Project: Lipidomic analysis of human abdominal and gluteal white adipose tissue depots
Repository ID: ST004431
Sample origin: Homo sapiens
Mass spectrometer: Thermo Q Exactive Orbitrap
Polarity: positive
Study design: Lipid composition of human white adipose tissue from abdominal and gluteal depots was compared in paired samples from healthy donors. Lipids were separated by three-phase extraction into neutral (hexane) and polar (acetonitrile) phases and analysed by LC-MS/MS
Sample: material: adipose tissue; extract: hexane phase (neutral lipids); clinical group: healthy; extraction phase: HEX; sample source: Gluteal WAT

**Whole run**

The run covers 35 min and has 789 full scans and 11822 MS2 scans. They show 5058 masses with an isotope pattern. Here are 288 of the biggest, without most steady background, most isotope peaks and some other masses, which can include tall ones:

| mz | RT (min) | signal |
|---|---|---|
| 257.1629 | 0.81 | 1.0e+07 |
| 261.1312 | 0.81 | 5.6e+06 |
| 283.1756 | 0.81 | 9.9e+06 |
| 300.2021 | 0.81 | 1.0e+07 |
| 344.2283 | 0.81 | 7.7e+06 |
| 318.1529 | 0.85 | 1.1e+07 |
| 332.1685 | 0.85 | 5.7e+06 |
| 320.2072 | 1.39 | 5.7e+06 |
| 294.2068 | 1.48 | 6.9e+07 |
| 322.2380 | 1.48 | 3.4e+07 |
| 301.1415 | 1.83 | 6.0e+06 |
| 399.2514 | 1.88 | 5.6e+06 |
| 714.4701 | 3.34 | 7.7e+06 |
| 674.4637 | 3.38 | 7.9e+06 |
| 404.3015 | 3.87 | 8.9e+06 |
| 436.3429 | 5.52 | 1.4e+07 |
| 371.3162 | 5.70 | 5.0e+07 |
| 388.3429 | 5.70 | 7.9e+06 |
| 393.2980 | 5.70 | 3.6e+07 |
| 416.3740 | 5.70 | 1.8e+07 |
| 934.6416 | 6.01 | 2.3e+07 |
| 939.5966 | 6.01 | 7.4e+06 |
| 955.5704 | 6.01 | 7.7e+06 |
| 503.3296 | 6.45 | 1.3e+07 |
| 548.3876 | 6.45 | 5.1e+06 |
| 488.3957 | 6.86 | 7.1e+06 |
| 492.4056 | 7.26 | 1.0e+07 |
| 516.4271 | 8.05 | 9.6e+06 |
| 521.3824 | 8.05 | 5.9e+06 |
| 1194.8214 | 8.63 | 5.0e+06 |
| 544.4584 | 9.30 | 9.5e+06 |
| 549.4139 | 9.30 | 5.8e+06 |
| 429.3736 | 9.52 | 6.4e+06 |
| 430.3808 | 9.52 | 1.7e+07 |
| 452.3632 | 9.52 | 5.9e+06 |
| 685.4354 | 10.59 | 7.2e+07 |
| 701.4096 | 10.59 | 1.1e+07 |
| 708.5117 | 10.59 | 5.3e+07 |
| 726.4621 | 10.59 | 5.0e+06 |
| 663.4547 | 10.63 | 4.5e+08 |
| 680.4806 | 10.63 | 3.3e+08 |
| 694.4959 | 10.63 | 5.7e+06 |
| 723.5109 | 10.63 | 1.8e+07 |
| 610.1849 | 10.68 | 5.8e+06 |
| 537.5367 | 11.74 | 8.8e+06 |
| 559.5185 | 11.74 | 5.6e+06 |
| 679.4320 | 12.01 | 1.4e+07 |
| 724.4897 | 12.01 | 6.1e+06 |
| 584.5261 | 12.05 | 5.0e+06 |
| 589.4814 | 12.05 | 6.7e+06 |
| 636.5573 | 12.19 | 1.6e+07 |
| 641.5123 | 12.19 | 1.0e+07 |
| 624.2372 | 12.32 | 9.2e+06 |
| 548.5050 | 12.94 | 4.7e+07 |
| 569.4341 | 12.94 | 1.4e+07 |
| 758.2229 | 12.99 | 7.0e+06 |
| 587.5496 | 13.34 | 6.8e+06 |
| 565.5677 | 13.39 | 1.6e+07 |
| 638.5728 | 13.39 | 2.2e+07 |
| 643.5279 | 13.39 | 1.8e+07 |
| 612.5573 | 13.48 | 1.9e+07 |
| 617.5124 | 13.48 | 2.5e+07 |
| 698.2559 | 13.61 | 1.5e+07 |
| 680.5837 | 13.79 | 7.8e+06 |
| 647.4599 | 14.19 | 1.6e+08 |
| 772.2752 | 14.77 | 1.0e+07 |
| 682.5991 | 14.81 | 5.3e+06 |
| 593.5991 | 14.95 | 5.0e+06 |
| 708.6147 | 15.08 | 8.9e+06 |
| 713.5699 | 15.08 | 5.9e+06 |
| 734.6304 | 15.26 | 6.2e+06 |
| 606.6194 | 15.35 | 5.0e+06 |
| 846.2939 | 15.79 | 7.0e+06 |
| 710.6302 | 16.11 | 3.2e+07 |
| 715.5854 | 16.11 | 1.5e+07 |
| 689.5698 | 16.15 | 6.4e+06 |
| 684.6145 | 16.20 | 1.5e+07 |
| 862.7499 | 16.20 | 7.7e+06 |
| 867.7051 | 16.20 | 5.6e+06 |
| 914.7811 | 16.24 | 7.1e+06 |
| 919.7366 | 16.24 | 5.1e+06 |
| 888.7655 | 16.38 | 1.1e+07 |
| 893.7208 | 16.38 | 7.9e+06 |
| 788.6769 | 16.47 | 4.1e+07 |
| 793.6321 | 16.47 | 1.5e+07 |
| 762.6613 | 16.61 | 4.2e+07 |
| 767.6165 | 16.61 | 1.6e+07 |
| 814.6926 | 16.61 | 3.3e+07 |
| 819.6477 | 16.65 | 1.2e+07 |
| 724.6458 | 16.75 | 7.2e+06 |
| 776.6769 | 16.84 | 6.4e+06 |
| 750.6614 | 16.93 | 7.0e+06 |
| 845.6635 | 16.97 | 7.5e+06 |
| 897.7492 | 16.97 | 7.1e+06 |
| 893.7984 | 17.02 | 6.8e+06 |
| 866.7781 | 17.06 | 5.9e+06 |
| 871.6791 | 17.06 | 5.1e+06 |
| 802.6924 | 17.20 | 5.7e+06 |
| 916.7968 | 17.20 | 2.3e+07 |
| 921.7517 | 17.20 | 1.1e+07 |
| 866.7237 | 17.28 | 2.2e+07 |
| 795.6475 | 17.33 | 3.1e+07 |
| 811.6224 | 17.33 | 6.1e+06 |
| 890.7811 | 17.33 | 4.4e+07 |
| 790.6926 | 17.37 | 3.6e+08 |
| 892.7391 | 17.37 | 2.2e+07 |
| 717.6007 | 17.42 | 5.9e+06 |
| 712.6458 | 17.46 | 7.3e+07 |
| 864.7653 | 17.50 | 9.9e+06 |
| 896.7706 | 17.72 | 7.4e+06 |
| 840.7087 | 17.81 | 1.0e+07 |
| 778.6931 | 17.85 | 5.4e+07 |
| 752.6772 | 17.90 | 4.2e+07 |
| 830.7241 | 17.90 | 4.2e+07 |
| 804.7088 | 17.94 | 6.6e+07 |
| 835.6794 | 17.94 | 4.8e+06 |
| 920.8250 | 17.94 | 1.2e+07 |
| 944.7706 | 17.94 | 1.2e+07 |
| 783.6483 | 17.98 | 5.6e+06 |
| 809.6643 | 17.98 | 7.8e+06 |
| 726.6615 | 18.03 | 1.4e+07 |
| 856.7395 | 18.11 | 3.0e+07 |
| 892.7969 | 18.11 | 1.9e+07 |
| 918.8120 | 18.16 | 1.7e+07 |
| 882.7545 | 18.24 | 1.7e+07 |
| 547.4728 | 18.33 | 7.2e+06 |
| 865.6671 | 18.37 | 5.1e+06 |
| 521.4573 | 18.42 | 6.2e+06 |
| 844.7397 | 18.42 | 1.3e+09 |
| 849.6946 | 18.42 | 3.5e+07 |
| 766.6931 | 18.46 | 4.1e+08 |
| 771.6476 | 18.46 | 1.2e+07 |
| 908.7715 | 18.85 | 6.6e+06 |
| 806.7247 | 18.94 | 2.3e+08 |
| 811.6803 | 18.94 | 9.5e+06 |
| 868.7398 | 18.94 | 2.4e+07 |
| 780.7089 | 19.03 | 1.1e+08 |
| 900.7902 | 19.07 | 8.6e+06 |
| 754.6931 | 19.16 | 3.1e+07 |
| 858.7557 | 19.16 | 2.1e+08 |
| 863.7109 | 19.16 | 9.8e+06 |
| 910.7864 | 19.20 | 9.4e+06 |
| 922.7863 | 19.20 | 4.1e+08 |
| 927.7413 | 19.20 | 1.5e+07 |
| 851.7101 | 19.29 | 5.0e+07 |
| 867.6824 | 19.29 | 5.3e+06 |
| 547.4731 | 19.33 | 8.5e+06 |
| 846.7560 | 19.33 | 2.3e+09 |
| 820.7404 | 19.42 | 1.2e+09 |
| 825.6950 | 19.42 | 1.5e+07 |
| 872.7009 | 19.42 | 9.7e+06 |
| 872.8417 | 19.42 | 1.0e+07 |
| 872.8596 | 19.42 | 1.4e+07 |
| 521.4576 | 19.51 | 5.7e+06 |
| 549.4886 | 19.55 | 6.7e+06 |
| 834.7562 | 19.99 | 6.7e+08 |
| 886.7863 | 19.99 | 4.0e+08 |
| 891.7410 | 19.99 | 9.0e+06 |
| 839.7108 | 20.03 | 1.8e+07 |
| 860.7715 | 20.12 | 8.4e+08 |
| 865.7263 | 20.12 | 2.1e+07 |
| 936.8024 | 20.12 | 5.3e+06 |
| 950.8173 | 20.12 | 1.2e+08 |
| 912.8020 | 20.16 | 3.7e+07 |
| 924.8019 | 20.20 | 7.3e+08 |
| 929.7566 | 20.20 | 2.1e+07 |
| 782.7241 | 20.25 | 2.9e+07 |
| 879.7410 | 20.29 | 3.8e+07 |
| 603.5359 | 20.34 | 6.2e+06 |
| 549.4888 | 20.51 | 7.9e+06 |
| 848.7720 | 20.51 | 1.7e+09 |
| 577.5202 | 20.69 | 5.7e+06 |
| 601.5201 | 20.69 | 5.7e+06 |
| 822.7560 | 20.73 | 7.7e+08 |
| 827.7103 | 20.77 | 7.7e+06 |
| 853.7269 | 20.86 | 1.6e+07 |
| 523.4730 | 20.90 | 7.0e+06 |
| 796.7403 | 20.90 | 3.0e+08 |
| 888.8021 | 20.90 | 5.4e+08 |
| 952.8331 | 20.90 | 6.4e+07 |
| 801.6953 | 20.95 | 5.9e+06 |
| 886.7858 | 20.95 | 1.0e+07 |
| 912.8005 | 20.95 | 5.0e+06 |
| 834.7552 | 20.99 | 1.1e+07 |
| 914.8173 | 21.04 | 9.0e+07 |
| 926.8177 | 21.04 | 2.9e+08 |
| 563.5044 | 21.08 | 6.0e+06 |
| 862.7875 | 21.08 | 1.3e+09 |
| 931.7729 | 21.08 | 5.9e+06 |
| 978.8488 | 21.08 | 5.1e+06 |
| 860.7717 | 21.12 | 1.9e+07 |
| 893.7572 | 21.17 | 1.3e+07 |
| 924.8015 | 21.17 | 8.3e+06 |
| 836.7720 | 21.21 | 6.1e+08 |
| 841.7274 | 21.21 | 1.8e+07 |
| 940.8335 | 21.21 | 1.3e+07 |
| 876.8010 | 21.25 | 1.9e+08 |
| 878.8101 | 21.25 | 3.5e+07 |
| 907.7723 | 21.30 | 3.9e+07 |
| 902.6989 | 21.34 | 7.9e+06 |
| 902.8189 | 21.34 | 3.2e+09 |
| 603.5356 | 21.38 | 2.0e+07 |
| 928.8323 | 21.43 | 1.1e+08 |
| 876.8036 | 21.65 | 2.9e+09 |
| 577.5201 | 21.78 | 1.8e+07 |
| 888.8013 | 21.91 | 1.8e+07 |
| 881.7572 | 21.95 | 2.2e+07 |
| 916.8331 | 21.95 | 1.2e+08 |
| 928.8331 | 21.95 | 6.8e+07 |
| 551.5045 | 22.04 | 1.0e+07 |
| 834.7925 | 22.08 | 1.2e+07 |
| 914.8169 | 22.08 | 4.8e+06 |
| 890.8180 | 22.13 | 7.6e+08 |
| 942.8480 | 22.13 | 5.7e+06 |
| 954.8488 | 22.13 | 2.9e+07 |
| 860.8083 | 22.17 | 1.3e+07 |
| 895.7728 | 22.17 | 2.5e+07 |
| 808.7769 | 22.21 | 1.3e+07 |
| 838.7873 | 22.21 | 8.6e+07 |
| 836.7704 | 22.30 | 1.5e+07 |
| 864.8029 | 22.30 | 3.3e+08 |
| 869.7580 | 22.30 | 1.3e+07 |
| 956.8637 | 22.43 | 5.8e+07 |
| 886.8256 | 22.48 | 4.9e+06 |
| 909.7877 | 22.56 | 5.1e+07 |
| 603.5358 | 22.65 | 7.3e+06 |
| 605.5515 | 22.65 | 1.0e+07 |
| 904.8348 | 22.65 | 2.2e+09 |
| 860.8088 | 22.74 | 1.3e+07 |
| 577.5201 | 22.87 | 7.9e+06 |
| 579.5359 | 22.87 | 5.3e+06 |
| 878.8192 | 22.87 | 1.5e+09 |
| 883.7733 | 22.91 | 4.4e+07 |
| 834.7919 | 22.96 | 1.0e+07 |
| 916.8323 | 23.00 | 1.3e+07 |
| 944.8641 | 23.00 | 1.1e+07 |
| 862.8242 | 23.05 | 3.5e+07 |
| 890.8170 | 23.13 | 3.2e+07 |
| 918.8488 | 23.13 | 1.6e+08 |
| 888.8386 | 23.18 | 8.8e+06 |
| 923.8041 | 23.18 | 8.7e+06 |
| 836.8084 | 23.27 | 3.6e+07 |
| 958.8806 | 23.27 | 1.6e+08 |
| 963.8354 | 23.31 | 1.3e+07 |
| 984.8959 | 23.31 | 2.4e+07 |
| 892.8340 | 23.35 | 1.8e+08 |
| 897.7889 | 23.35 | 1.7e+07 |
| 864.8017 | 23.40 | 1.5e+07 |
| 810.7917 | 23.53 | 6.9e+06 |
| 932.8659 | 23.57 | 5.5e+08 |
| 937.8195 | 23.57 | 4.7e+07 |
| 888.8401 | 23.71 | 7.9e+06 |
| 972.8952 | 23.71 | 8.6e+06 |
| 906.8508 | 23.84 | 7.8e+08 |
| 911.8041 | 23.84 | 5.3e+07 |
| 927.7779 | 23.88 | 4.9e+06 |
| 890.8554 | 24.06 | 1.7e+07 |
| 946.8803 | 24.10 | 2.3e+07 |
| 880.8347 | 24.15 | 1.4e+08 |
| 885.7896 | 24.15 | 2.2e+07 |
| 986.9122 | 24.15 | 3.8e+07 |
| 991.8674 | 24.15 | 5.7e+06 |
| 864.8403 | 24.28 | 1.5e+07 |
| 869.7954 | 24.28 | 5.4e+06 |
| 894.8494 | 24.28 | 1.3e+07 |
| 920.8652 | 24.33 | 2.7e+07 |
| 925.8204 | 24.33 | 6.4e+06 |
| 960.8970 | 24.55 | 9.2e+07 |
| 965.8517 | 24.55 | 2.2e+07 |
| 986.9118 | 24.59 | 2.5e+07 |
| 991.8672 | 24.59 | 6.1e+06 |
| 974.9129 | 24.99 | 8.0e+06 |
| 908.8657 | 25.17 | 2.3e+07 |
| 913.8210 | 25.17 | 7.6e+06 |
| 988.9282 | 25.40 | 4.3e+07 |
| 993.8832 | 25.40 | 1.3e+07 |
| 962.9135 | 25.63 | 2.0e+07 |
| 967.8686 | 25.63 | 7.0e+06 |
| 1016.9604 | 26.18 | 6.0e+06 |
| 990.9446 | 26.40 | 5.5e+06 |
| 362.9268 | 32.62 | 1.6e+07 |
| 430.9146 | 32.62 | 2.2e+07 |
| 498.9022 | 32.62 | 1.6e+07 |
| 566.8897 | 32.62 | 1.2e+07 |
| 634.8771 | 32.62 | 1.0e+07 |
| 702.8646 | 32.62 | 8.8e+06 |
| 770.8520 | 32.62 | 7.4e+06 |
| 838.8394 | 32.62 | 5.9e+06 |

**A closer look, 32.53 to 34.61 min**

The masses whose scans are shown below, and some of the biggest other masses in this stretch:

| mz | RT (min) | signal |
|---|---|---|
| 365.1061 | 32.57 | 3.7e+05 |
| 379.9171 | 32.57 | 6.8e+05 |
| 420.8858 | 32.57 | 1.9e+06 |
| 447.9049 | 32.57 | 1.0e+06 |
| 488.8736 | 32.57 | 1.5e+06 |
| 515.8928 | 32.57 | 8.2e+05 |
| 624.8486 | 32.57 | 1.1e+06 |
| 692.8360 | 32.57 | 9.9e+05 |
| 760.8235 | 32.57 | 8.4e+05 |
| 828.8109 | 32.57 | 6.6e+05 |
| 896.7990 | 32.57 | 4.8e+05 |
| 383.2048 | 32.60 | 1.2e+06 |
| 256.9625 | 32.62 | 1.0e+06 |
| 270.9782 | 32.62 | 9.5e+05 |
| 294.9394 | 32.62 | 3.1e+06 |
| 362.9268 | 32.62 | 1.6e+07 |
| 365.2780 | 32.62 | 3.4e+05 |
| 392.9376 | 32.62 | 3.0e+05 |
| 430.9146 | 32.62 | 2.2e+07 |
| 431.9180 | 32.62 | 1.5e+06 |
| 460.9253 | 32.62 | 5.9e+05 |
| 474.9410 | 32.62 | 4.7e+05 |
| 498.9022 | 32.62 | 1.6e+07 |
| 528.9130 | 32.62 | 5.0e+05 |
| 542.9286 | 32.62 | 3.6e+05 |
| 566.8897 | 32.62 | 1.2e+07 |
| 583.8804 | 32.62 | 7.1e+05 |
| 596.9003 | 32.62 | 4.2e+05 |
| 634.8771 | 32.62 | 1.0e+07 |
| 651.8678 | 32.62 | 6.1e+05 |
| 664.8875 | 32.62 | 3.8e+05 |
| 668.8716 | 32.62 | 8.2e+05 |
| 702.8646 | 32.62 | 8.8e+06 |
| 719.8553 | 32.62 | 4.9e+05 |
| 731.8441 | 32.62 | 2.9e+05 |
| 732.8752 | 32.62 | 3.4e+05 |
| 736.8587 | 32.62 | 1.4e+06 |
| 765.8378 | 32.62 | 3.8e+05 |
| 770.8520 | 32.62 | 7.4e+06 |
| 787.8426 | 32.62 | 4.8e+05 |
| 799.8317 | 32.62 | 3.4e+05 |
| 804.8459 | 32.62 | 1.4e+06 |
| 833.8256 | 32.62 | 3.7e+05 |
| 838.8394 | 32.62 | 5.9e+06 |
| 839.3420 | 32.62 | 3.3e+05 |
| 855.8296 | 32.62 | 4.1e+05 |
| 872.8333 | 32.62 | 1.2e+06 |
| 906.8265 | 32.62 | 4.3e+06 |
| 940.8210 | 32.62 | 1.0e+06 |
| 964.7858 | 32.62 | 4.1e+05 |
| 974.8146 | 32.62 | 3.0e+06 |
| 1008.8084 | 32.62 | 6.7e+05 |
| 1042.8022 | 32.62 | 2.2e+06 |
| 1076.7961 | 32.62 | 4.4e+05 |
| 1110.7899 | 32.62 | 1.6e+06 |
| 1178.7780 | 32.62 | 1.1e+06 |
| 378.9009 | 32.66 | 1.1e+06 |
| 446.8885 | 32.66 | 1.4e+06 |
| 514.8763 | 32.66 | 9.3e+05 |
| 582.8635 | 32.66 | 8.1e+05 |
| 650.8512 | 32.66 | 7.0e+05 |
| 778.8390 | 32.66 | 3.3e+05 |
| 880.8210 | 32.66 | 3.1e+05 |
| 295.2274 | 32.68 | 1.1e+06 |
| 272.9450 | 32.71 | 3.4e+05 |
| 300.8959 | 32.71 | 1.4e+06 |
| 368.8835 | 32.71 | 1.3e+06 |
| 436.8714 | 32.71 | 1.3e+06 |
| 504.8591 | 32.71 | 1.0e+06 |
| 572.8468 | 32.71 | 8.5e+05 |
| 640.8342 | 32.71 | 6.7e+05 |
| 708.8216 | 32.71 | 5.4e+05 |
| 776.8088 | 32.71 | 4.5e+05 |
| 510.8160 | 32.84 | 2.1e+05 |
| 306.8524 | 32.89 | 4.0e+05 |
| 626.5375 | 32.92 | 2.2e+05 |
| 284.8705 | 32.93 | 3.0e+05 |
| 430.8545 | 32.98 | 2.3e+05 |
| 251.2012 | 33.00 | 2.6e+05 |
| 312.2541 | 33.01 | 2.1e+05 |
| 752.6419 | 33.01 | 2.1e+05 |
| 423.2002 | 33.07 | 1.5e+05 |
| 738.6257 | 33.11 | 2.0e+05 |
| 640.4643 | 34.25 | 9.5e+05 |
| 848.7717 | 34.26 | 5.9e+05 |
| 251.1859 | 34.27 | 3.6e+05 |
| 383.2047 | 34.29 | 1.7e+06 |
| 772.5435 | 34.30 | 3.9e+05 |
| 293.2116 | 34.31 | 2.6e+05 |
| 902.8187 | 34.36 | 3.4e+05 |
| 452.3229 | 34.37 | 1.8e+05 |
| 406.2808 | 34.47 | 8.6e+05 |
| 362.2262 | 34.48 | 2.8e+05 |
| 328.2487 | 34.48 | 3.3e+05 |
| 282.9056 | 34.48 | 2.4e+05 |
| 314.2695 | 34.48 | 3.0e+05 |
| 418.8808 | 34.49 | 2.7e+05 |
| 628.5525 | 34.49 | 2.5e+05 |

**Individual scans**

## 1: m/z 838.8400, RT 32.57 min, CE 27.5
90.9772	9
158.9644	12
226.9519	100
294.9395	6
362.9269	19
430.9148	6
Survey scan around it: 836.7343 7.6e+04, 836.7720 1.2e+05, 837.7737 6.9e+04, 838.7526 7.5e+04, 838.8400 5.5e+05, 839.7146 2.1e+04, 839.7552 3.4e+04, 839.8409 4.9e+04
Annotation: Likely salt cluster ion. A better scan would help confirm this. Confidence 0.80.

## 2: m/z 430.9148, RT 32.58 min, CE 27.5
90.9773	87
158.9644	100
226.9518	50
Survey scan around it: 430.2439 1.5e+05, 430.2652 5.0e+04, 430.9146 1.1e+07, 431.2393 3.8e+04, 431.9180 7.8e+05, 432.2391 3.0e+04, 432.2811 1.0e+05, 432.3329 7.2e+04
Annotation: Likely salt cluster ion. Confidence 0.84.

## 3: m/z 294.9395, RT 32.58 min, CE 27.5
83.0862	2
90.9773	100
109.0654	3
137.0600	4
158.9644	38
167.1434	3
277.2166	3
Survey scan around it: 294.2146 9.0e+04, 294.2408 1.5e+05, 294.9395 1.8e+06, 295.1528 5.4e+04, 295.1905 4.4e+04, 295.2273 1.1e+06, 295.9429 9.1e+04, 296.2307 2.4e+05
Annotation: Likely salt cluster ion. Confidence 0.80.

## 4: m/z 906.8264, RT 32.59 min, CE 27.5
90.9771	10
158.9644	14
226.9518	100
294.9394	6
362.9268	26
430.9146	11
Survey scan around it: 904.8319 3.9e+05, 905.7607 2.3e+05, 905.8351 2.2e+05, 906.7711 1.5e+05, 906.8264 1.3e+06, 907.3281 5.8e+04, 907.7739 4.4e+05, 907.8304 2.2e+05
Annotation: Likely salt cluster ion. Confidence 0.90.

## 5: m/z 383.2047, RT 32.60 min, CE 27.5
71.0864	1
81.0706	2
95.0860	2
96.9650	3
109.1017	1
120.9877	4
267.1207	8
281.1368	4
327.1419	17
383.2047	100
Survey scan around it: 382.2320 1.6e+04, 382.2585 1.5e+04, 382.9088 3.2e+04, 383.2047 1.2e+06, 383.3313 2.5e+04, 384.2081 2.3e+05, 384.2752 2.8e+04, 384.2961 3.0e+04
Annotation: Likely Tributyl citrate, CCCCOC(=O)CC(O)(CC(=O)OCCCC)C(=O)OCCCC (C18H32O7, [M+Na]+). Confidence 0.86.
Peak formulas, by exact mass: 71.0864 C5H11+; 81.0706 C6H9+; 95.0860 C7H11+; 109.1017 C8H13+; 267.1207 C12H20NaO5+ loss of C6H12O2; 281.1368 C13H22NaO5+ loss of C5H10O2; 327.1419 C14H24NaO7+ loss of C4H8; 383.2047 C18H32NaO7+ (precursor)
Possible structures for C18H32O7 [M+Na]+ (probability): Tributyl citrate, CCCCOC(=O)CC(O)(CC(=O)OCCCC)C(=O)OCCCC (0.86); tris(2-methylpropyl) 2-hydroxypropane-1,2,3-tricarboxylate, CC(C)COC(=O)CC(O)(CC(=O)OCC(C)C)C(=O)OCC(C)C (0.06); something else (0.08)

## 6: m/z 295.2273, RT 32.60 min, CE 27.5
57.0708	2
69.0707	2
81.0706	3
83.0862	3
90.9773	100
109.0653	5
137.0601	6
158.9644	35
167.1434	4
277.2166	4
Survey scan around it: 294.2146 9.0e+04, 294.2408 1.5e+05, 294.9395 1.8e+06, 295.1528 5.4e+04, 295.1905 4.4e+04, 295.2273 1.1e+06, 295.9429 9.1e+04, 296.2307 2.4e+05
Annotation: Ion C18H31O3+, likely [M+H]+ of C18H30O3; structure open. Some main peaks are unassigned, so the spectrum may be mixed. The spectrum may be mixed.

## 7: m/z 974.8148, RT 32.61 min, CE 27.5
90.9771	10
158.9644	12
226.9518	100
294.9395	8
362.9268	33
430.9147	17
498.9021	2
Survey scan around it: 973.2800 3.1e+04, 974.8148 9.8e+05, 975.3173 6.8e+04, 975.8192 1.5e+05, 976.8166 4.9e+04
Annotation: Likely salt cluster ion. Confidence 0.88.

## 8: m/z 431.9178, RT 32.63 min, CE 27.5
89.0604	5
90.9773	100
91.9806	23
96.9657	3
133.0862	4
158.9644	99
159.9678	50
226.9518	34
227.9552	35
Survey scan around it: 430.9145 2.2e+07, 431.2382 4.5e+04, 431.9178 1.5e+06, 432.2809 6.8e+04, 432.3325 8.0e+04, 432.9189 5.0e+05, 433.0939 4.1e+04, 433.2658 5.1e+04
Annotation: Likely inorganic or metal-containing ion. Confidence 0.80.

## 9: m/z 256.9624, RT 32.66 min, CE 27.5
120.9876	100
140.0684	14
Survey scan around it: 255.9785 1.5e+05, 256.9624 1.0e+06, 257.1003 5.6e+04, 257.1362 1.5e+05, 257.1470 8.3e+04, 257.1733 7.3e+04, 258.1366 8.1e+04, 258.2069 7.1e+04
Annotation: Likely inorganic or metal-containing ion. A better scan would help confirm this. Confidence 0.78.

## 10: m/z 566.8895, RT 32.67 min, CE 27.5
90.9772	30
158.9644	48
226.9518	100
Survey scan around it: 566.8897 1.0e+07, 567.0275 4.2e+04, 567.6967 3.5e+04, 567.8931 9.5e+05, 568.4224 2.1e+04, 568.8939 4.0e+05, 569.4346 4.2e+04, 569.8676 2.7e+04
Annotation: Likely salt cluster ion. Confidence 0.80.

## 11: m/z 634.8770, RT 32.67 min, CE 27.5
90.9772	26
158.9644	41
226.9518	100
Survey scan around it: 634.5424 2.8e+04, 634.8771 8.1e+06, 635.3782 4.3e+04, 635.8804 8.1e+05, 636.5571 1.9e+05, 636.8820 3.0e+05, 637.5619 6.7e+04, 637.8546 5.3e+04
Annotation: Likely salt cluster ion. Confidence 0.80.

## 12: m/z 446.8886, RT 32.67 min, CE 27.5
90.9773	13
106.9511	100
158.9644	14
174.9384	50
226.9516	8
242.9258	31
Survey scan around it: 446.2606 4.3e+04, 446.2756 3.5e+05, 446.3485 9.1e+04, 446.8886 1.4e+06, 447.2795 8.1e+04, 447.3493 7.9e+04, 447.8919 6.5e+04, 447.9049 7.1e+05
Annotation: Likely inorganic or metal-containing ion. Confidence 0.80.

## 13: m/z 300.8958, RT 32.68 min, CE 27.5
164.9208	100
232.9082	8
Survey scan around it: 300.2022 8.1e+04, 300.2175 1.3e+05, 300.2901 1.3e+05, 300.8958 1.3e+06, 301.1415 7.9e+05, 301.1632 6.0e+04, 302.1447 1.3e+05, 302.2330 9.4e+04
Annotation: Likely inorganic or metal-containing ion. Confidence 0.80.

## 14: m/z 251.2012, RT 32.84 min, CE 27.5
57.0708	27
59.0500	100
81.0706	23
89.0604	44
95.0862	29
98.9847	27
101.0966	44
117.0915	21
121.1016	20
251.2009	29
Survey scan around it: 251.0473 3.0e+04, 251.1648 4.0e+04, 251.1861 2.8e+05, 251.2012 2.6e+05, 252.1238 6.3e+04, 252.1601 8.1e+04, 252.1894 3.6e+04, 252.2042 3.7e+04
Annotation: Ion C16H27O2+, likely [M+H]+ of C16H26O2; structure open. Confidence 0.77. The spectrum may be mixed.
Peak formulas, by exact mass: 57.0708 C4H9+ loss of C12H18O2; 59.0500 C3H7O+ loss of C13H20O; 81.0706 C6H9+ loss of C10H18O2; 95.0862 C7H11+ loss of C9H16O2; 101.0966 C6H13O+ loss of C10H14O; 117.0915 C6H13O2+ loss of C10H14; 251.2009 C16H27O2+ (precursor)

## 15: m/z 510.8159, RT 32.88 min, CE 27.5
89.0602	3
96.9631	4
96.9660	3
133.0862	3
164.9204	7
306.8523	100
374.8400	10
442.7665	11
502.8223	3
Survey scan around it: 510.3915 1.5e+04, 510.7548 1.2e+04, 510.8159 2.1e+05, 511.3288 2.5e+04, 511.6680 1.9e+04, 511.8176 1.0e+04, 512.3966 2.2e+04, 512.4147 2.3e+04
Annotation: Likely inorganic or metal-containing ion. Confidence 0.80.

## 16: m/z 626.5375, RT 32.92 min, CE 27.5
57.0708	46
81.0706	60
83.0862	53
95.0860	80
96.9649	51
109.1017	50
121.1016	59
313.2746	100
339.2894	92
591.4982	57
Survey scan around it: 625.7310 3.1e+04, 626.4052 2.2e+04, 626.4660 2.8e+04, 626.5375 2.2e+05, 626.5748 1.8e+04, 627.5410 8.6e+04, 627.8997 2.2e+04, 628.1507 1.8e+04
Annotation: Ion formula probably C37H72NO6+.
Peak formulas, by exact mass: 57.0708 C4H9+; 81.0706 C6H9+; 83.0862 C6H11+; 95.0860 C7H11+; 109.1017 C8H13+; 313.2746 C19H37O3+

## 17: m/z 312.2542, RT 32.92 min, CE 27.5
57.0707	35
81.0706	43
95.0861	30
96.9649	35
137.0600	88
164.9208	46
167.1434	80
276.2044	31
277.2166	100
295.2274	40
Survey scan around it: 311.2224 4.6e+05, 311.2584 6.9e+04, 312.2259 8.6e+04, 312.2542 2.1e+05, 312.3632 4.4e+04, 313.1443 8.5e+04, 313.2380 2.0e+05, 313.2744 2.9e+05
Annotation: Ion C18H34NO3+, likely [M+NH4]+ of C18H30O3; structure open. Confidence 0.80. The spectrum may be mixed.
Peak formulas, by exact mass: 57.0707 C4H9+; 81.0706 C6H9+; 95.0861 C7H11+; 137.0600 C8H9O2+; 167.1434 C11H19O+ loss of C7H15NO2; 277.2166 C18H29O2+ loss of H2O + NH3; 295.2274 C18H31O3+ loss of NH3
Possible structures for C18H30O3 [M+NH4]+ (probability): 6-(5-octylfuran-2-yl)hexanoic acid, CCCCCCCCc1ccc(CCCCCC(=O)O)o1 (0.15); 3,4-Dimethyl-5-pentyl-2-furanheptanoic acid, CCCCCc1oc(CCCCCCC(=O)O)c(C)c1C (0.04); CCCCCCCc1oc(CCCCC(=O)O)c(C)c1C (in silico) (0.03); something else (0.78)

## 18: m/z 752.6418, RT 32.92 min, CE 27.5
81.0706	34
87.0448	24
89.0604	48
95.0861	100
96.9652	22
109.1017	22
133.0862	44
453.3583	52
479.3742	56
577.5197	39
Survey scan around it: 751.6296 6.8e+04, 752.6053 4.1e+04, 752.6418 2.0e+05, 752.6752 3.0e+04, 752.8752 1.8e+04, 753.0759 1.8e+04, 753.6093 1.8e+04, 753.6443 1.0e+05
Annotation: Ion formula probably C45H86NO7+.
Peak formulas, by exact mass: 81.0706 C6H9+; 87.0448 C4H7O2+; 95.0861 C7H11+; 109.1017 C8H13+; 453.3583 C27H49O5+; 479.3742 C29H51O5+

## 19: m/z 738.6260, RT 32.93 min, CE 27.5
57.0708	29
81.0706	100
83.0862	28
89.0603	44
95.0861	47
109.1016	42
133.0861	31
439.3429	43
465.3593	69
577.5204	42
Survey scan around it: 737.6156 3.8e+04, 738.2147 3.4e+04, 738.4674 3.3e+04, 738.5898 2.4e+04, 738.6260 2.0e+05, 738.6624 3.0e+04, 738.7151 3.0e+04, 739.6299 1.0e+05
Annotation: Ion formula probably C44H84NO7+.
Peak formulas, by exact mass: 57.0708 C4H9+; 81.0706 C6H9+; 83.0862 C6H11+; 95.0861 C7H11+; 109.1016 C8H13+; 439.3429 C26H47O5+; 465.3593 C28H49O5+; 577.5204 C37H69O4+ loss of C7H15NO3

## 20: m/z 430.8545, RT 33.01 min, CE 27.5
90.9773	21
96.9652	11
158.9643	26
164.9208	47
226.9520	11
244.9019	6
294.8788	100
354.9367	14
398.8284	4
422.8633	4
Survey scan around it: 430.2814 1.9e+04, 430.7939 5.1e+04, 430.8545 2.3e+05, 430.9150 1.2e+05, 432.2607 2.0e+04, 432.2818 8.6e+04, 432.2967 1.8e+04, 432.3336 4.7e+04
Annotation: Likely inorganic or metal-containing ion. Confidence 0.80.

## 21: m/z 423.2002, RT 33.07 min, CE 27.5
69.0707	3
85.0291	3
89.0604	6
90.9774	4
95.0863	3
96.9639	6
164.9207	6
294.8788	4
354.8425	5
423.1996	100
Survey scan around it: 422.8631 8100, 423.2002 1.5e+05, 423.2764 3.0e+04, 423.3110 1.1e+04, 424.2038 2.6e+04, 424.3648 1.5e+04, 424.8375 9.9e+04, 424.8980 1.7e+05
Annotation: Composition C20H32NaO8+; not identified further. Another ion of the same compound would help confirm this.

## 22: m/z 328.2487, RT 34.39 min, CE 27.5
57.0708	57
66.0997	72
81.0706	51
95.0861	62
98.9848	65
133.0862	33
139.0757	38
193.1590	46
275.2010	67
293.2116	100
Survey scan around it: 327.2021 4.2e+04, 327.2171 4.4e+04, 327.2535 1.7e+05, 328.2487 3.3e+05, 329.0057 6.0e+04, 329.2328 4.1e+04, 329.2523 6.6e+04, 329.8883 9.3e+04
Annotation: Ion C18H34NO4+, likely [M+NH4]+ of C18H30O4; structure open. Confidence 0.98.
Peak formulas, by exact mass: 57.0708 C4H9+; 81.0706 C6H9+; 95.0861 C7H11+; 139.0757 C8H11O2+ loss of C10H23NO2; 193.1590 C13H21O+ loss of C5H13NO3; 275.2010 C18H27O2+ loss of 2 H2O + NH3; 293.2116 C18H29O3+ loss of H2O + NH3

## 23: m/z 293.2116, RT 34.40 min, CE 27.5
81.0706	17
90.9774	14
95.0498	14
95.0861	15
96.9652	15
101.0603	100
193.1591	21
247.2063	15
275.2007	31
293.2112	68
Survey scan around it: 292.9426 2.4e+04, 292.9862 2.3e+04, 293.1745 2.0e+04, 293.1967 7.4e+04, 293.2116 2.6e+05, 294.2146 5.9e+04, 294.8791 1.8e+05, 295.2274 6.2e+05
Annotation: Composition C18H29O3+; not identified further. Confidence 1.00.
Peak formulas, by exact mass: 81.0706 C6H9+; 95.0498 C6H7O+ loss of C12H22O2; 95.0861 C7H11+ loss of C11H18O3; 101.0603 C5H9O2+ loss of C13H20O; 193.1591 C13H21O+ loss of C5H8O2; 247.2063 C17H27O+ loss of CH2O2; 293.2112 C18H29O3+ (precursor)

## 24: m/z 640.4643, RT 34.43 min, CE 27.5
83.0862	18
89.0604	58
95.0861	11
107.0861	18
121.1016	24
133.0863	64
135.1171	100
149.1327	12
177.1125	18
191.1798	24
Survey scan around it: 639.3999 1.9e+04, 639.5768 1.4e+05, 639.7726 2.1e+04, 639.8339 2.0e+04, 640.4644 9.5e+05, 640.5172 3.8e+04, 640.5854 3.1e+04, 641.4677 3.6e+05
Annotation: Ion formula probably C32H66NO11+. The call may need more than this one scan. Confidence 0.79.
Peak formulas, by exact mass: 83.0862 C6H11+; 89.0604 C4H9O2+; 95.0861 C7H11+; 107.0861 C8H11+; 133.0863 C6H13O3+; 177.1125 C8H17O4+; 191.1798 C14H23+

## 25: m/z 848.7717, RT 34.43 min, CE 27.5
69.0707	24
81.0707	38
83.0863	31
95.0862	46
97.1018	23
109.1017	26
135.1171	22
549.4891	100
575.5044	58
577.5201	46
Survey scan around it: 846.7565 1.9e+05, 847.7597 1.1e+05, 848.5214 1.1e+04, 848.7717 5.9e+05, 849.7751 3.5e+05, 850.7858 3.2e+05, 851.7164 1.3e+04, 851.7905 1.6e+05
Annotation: Lipid: TG 50:2 (C53H98O6, [M+NH4]+). Only the total of carbons and double bonds is known.
Peak formulas, by exact mass: 69.0707 C5H9+; 81.0707 C6H9+; 83.0863 C6H11+; 95.0862 C7H11+; 97.1018 C7H13+; 109.1017 C8H13+; 549.4891 C35H65O4+; 575.5044 C37H67O4+; 577.5201 C37H69O4+

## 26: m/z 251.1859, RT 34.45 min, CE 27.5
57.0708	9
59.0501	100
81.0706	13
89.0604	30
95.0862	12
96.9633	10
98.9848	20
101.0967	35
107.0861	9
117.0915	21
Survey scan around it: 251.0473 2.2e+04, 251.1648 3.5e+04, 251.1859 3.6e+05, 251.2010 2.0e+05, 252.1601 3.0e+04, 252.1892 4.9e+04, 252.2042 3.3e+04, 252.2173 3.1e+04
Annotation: Ion C12H27O5+, likely [M+H]+ of C12H26O5; structure open. Confidence 0.98.
Peak formulas, by exact mass: 57.0708 C4H9+ loss of C8H18O5; 59.0501 C3H7O+ loss of C9H20O4; 81.0706 C6H9+; 89.0604 C4H9O2+ loss of C8H18O3; 95.0862 C7H11+; 101.0967 C6H13O+ loss of C6H14O4; 107.0861 C8H11+; 117.0915 C6H13O2+ loss of C6H14O3

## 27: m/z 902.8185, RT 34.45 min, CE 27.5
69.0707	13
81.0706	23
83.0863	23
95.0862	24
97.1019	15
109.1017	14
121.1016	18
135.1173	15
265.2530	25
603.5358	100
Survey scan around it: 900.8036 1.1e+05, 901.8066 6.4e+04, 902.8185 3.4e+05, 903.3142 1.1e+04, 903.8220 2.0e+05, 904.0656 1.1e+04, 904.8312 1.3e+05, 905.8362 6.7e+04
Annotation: Lipid: TG 54:3 (C57H104O6, [M+NH4]+).
Peak formulas, by exact mass: 69.0707 C5H9+; 81.0706 C6H9+; 83.0863 C6H11+; 95.0862 C7H11+; 97.1019 C7H13+; 109.1017 C8H13+; 265.2530 C18H33O+; 603.5358 C39H71O4+

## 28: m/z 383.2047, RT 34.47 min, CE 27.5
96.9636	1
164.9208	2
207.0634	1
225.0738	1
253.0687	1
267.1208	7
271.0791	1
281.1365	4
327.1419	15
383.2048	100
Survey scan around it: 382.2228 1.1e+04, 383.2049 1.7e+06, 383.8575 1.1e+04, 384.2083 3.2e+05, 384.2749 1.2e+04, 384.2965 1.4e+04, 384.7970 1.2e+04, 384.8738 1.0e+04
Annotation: Likely Tributyl citrate, CCCCOC(=O)CC(O)(CC(=O)OCCCC)C(=O)OCCCC (C18H32O7, [M+Na]+). Confidence 0.89. Class: Carboxylic acids and derivatives.
Peak formulas, by exact mass: 207.0634 C9H12NaO4+ loss of C9H20O3; 225.0738 C9H14NaO5+ loss of C9H18O2; 253.0687 C10H14NaO6+ loss of C8H18O; 267.1208 C12H20NaO5+ loss of C6H12O2; 281.1365 C13H22NaO5+ loss of C5H10O2; 327.1419 C14H24NaO7+ loss of C4H8; 383.2048 C18H32NaO7+ (precursor)
Possible structures for C18H32O7 [M+Na]+ (probability): Tributyl citrate, CCCCOC(=O)CC(O)(CC(=O)OCCCC)C(=O)OCCCC (0.89); tris(2-methylpropyl) 2-hydroxypropane-1,2,3-tricarboxylate, CC(C)COC(=O)CC(O)(CC(=O)OCC(C)C)C(=O)OCC(C)C (0.06); something else (0.05)

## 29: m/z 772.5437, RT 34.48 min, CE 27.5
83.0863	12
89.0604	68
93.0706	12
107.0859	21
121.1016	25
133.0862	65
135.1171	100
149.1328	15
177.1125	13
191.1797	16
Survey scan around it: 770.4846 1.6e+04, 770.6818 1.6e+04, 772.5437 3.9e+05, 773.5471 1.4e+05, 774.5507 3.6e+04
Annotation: Ion formula probably C38H78NO14+. The call may need more than this one scan. Confidence 0.80.
Peak formulas, by exact mass: 83.0863 C6H11+; 89.0604 C4H9O2+; 93.0706 C7H9+; 107.0859 C8H11+; 133.0862 C6H13O3+; 177.1125 C8H17O4+; 191.1797 C14H23+

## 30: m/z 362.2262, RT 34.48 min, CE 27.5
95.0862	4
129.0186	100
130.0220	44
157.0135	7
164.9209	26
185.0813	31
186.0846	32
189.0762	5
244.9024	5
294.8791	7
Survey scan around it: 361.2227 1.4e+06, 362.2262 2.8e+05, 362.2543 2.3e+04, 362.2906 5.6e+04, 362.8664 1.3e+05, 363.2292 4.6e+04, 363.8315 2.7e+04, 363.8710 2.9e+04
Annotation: Likely Tributyl citrate, CCCCOC(=O)CC(O)(CC(=O)OCCCC)C(=O)OCCCC (C18H32O7, [M+H]+). Confidence 0.77. Class: Carboxylic acids and derivatives. What was isolated is the M+1 isotope of that ion.

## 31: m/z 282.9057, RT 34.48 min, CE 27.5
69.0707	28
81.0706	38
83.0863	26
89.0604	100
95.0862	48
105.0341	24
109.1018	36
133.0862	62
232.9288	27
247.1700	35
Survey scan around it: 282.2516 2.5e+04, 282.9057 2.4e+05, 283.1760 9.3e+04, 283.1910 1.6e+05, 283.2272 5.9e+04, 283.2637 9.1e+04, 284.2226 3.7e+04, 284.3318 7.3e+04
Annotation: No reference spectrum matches. No formula scored well. Fragments with one fitting formula: 81.0706 C6H9+, 69.0707 C5H9+. The spectrum may be mixed.

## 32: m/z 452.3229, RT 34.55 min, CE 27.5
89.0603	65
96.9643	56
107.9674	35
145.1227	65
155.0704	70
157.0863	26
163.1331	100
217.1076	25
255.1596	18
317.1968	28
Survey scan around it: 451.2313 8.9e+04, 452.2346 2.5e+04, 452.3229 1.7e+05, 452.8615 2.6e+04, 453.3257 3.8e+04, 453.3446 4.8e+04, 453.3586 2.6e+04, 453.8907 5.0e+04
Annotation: Likely Bis[2-(2-butoxyethoxy)ethyl] hexandioate, CCCCOCCOCCOC(=O)CCCCC(=O)OCCOCCOCCCC (C22H42O8, [M+NH4]+). Confidence 0.76.
Peak formulas, by exact mass: 89.0603 C4H9O2+; 145.1227 C8H17O2+ (piece *CCOCCOCCCC); 155.0704 C8H11O3+; 157.0863 C8H13O3+; 163.1331 C8H19O3+ (piece *OCCOCCOCCCC); 217.1076 C10H17O5+
Possible structures for C22H42O8 [M+NH4]+ (probability): Bis[2-(2-butoxyethoxy)ethyl] hexandioate, CCCCOCCOCCOC(=O)CCCCC(=O)OCCOCCOCCCC (0.76); something else (0.24)

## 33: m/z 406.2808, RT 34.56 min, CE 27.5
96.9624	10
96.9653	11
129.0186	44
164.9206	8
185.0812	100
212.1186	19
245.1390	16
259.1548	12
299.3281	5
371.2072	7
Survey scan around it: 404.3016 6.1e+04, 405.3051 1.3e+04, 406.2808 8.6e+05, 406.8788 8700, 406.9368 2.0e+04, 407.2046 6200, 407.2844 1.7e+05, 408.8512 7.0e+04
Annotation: [M+NH4]+ of C20H36O7; a weak lead is CCCCCCOC(=O)C(O)(CC(=O)OCCCC)CC(=O)OCCCC or something close to it. Confidence 0.52. Class: Carboxylic acids and derivatives.
Peak formulas, by exact mass: 129.0186 C5H5O4+; 185.0812 C9H13O4+; 245.1390 C12H21O5+ loss of C8H19NO2; 259.1548 C13H23O5+ loss of C7H17NO2
Possible structures for C20H36O7 [M+NH4]+ (probability): CCCCCCOC(=O)C(O)(CC(=O)OCCCC)CC(=O)OCCCC (0.23); CCCCCCOC(=O)CC(O)(CC(=O)OCCCC)C(=O)OCCCC (in silico) (0.07); something else (0.70)

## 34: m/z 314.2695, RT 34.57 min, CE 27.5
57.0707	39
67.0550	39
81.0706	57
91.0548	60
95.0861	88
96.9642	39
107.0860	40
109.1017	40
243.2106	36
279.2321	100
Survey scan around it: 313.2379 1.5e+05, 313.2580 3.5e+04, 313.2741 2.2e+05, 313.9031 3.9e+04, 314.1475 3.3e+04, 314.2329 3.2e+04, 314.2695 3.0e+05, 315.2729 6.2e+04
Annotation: Composition C18H36NO3+; not identified further. Confidence 1.00.
Peak formulas, by exact mass: 57.0707 C4H9+; 67.0550 C5H7+; 81.0706 C6H9+; 91.0548 C7H7+; 95.0861 C7H11+; 107.0860 C8H11+; 109.1017 C8H13+

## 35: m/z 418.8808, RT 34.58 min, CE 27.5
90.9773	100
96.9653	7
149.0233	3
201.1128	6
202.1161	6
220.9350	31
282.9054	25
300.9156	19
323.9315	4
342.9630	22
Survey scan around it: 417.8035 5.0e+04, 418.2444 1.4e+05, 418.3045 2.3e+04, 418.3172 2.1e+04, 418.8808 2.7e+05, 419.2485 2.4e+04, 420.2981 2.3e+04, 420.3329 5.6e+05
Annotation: Likely inorganic or metal-containing ion. Confidence 0.80.

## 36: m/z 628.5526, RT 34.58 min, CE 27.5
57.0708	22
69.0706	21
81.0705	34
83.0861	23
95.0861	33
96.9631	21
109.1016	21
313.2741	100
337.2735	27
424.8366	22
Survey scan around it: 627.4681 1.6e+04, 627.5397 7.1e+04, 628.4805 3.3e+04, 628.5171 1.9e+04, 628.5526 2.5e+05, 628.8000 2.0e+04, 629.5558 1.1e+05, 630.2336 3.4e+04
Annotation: Composition C37H74NO6+; not identified further. Confidence 0.95. Class: Glycerolipids.
Peak formulas, by exact mass: 57.0708 C4H9+; 69.0706 C5H9+; 81.0705 C6H9+; 83.0861 C6H11+; 95.0861 C7H11+; 109.1016 C8H13+

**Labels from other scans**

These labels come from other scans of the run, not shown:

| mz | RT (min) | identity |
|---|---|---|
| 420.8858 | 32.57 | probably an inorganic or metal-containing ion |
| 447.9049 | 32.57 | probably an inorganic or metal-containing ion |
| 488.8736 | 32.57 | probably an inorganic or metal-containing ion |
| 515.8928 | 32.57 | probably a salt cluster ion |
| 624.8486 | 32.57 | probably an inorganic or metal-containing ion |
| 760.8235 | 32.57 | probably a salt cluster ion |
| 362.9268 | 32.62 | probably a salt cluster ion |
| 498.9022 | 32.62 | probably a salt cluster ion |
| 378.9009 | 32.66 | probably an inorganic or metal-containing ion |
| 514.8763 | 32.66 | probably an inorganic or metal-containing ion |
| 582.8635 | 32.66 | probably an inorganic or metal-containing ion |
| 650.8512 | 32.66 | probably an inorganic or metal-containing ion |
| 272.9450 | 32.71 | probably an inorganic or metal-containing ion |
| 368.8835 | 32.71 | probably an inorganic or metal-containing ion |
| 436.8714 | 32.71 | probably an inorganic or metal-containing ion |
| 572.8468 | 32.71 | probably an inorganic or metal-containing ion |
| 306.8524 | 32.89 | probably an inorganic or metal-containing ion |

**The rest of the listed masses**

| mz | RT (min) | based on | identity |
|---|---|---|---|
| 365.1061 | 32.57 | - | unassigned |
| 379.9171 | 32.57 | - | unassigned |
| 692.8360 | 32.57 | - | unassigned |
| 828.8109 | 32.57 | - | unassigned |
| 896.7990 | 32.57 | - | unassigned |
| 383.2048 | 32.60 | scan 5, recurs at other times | likely Tributyl citrate, C18H32O7 [M+Na]+, usually a lab contaminant (perhaps background, or a peak's tail) |
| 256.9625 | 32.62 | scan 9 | probably an inorganic or metal-containing ion |
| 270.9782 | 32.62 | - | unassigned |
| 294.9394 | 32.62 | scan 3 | probably a salt cluster ion |
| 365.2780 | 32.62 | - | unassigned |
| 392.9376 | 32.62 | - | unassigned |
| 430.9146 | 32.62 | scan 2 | probably a salt cluster ion |
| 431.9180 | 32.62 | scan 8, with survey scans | probably an isotope peak of 430.9146 |
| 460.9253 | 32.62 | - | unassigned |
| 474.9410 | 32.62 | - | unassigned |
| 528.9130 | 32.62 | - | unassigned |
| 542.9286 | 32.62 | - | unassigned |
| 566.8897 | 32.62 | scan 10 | probably a salt cluster ion |
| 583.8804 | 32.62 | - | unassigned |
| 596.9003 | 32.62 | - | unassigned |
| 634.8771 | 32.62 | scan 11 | probably a salt cluster ion |
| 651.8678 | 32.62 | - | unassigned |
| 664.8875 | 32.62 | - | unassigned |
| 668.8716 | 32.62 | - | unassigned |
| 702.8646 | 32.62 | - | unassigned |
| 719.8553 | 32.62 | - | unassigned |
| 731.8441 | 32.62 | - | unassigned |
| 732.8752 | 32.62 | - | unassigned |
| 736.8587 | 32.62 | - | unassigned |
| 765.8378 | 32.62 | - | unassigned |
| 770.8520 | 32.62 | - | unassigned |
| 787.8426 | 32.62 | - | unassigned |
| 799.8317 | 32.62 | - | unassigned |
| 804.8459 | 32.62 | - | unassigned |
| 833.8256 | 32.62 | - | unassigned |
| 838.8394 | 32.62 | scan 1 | probably a salt cluster ion |
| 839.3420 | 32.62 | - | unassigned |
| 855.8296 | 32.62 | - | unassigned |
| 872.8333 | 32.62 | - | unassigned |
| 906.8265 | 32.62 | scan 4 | probably a salt cluster ion |
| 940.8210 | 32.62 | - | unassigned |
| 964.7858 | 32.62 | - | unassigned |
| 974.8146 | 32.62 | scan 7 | probably a salt cluster ion |
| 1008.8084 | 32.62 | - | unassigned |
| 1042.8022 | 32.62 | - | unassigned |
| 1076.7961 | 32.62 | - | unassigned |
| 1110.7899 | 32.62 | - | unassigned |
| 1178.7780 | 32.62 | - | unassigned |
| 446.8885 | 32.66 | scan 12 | probably an inorganic or metal-containing ion |
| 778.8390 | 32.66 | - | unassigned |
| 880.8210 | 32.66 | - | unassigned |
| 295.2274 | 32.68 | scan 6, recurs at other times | probably C18H30O3 [M+H]+ (the spectrum may be mixed) (perhaps background, or a peak's tail) |
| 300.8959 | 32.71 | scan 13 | probably an inorganic or metal-containing ion |
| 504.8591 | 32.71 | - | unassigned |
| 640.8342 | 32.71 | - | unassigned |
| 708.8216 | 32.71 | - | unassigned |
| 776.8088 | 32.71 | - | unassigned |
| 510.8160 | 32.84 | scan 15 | probably an inorganic or metal-containing ion |
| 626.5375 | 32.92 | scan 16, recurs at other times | tentatively C37H72NO6+ (perhaps background, or a peak's tail) |
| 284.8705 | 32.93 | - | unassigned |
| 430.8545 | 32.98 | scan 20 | probably an inorganic or metal-containing ion |
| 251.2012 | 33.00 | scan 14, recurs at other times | probably C16H26O2 [M+H]+ (the spectrum may be mixed) (perhaps background, or a peak's tail) |
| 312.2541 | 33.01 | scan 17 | probably C18H30O3 [M+NH4]+ (the spectrum may be mixed) |
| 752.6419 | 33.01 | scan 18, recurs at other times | tentatively C45H86NO7+ (perhaps background, or a peak's tail) |
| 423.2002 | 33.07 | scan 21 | probably C20H32NaO8+ |
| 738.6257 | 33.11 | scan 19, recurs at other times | tentatively C44H84NO7+ (perhaps background, or a peak's tail) |
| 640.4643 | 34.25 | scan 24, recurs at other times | tentatively C32H66NO11+ (perhaps background, or a peak's tail) |
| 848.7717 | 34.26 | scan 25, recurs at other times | TG 50:2, C53H98O6 [M+NH4]+ (perhaps background, or a peak's tail) |
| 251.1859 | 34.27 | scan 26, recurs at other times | probably C12H26O5 [M+H]+ (perhaps background, or a peak's tail) |
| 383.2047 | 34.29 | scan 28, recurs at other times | likely Tributyl citrate, C18H32O7 [M+Na]+, usually a lab contaminant (perhaps background, or a peak's tail) |
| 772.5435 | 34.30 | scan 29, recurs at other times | tentatively C38H78NO14+ (perhaps background, or a peak's tail) |
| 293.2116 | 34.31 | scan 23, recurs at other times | C18H29O3+ (perhaps background, or a peak's tail) |
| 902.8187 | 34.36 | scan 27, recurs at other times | TG 54:3, C57H104O6 [M+NH4]+ (perhaps background, or a peak's tail) |
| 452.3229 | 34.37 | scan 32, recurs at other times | likely Bis[2-(2-butoxyethoxy)ethyl] hexandioate, C22H42O8 [M+NH4]+, usually a lab contaminant (perhaps background, or a peak's tail) |
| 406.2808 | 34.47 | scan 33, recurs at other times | tentatively CCCCCCOC(=O)C(O)(CC(=O)OCCCC)CC(=O)OCCCC or an isomer, C20H36O7 [M+NH4]+, usually a lab contaminant (perhaps background, or a peak's tail) |
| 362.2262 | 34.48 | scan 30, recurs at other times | perhaps an isotope peak of C18H33O7+ (perhaps background, or a peak's tail) |
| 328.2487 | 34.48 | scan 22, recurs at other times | probably C18H30O4 [M+NH4]+ (perhaps background, or a peak's tail) |
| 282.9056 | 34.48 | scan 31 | unassigned |
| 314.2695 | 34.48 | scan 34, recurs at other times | C18H36NO3+ (perhaps background, or a peak's tail) |
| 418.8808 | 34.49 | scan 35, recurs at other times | probably an inorganic or metal-containing ion (perhaps background, or a peak's tail) |
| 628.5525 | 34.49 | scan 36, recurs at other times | C37H74NO6+ (perhaps background, or a peak's tail) |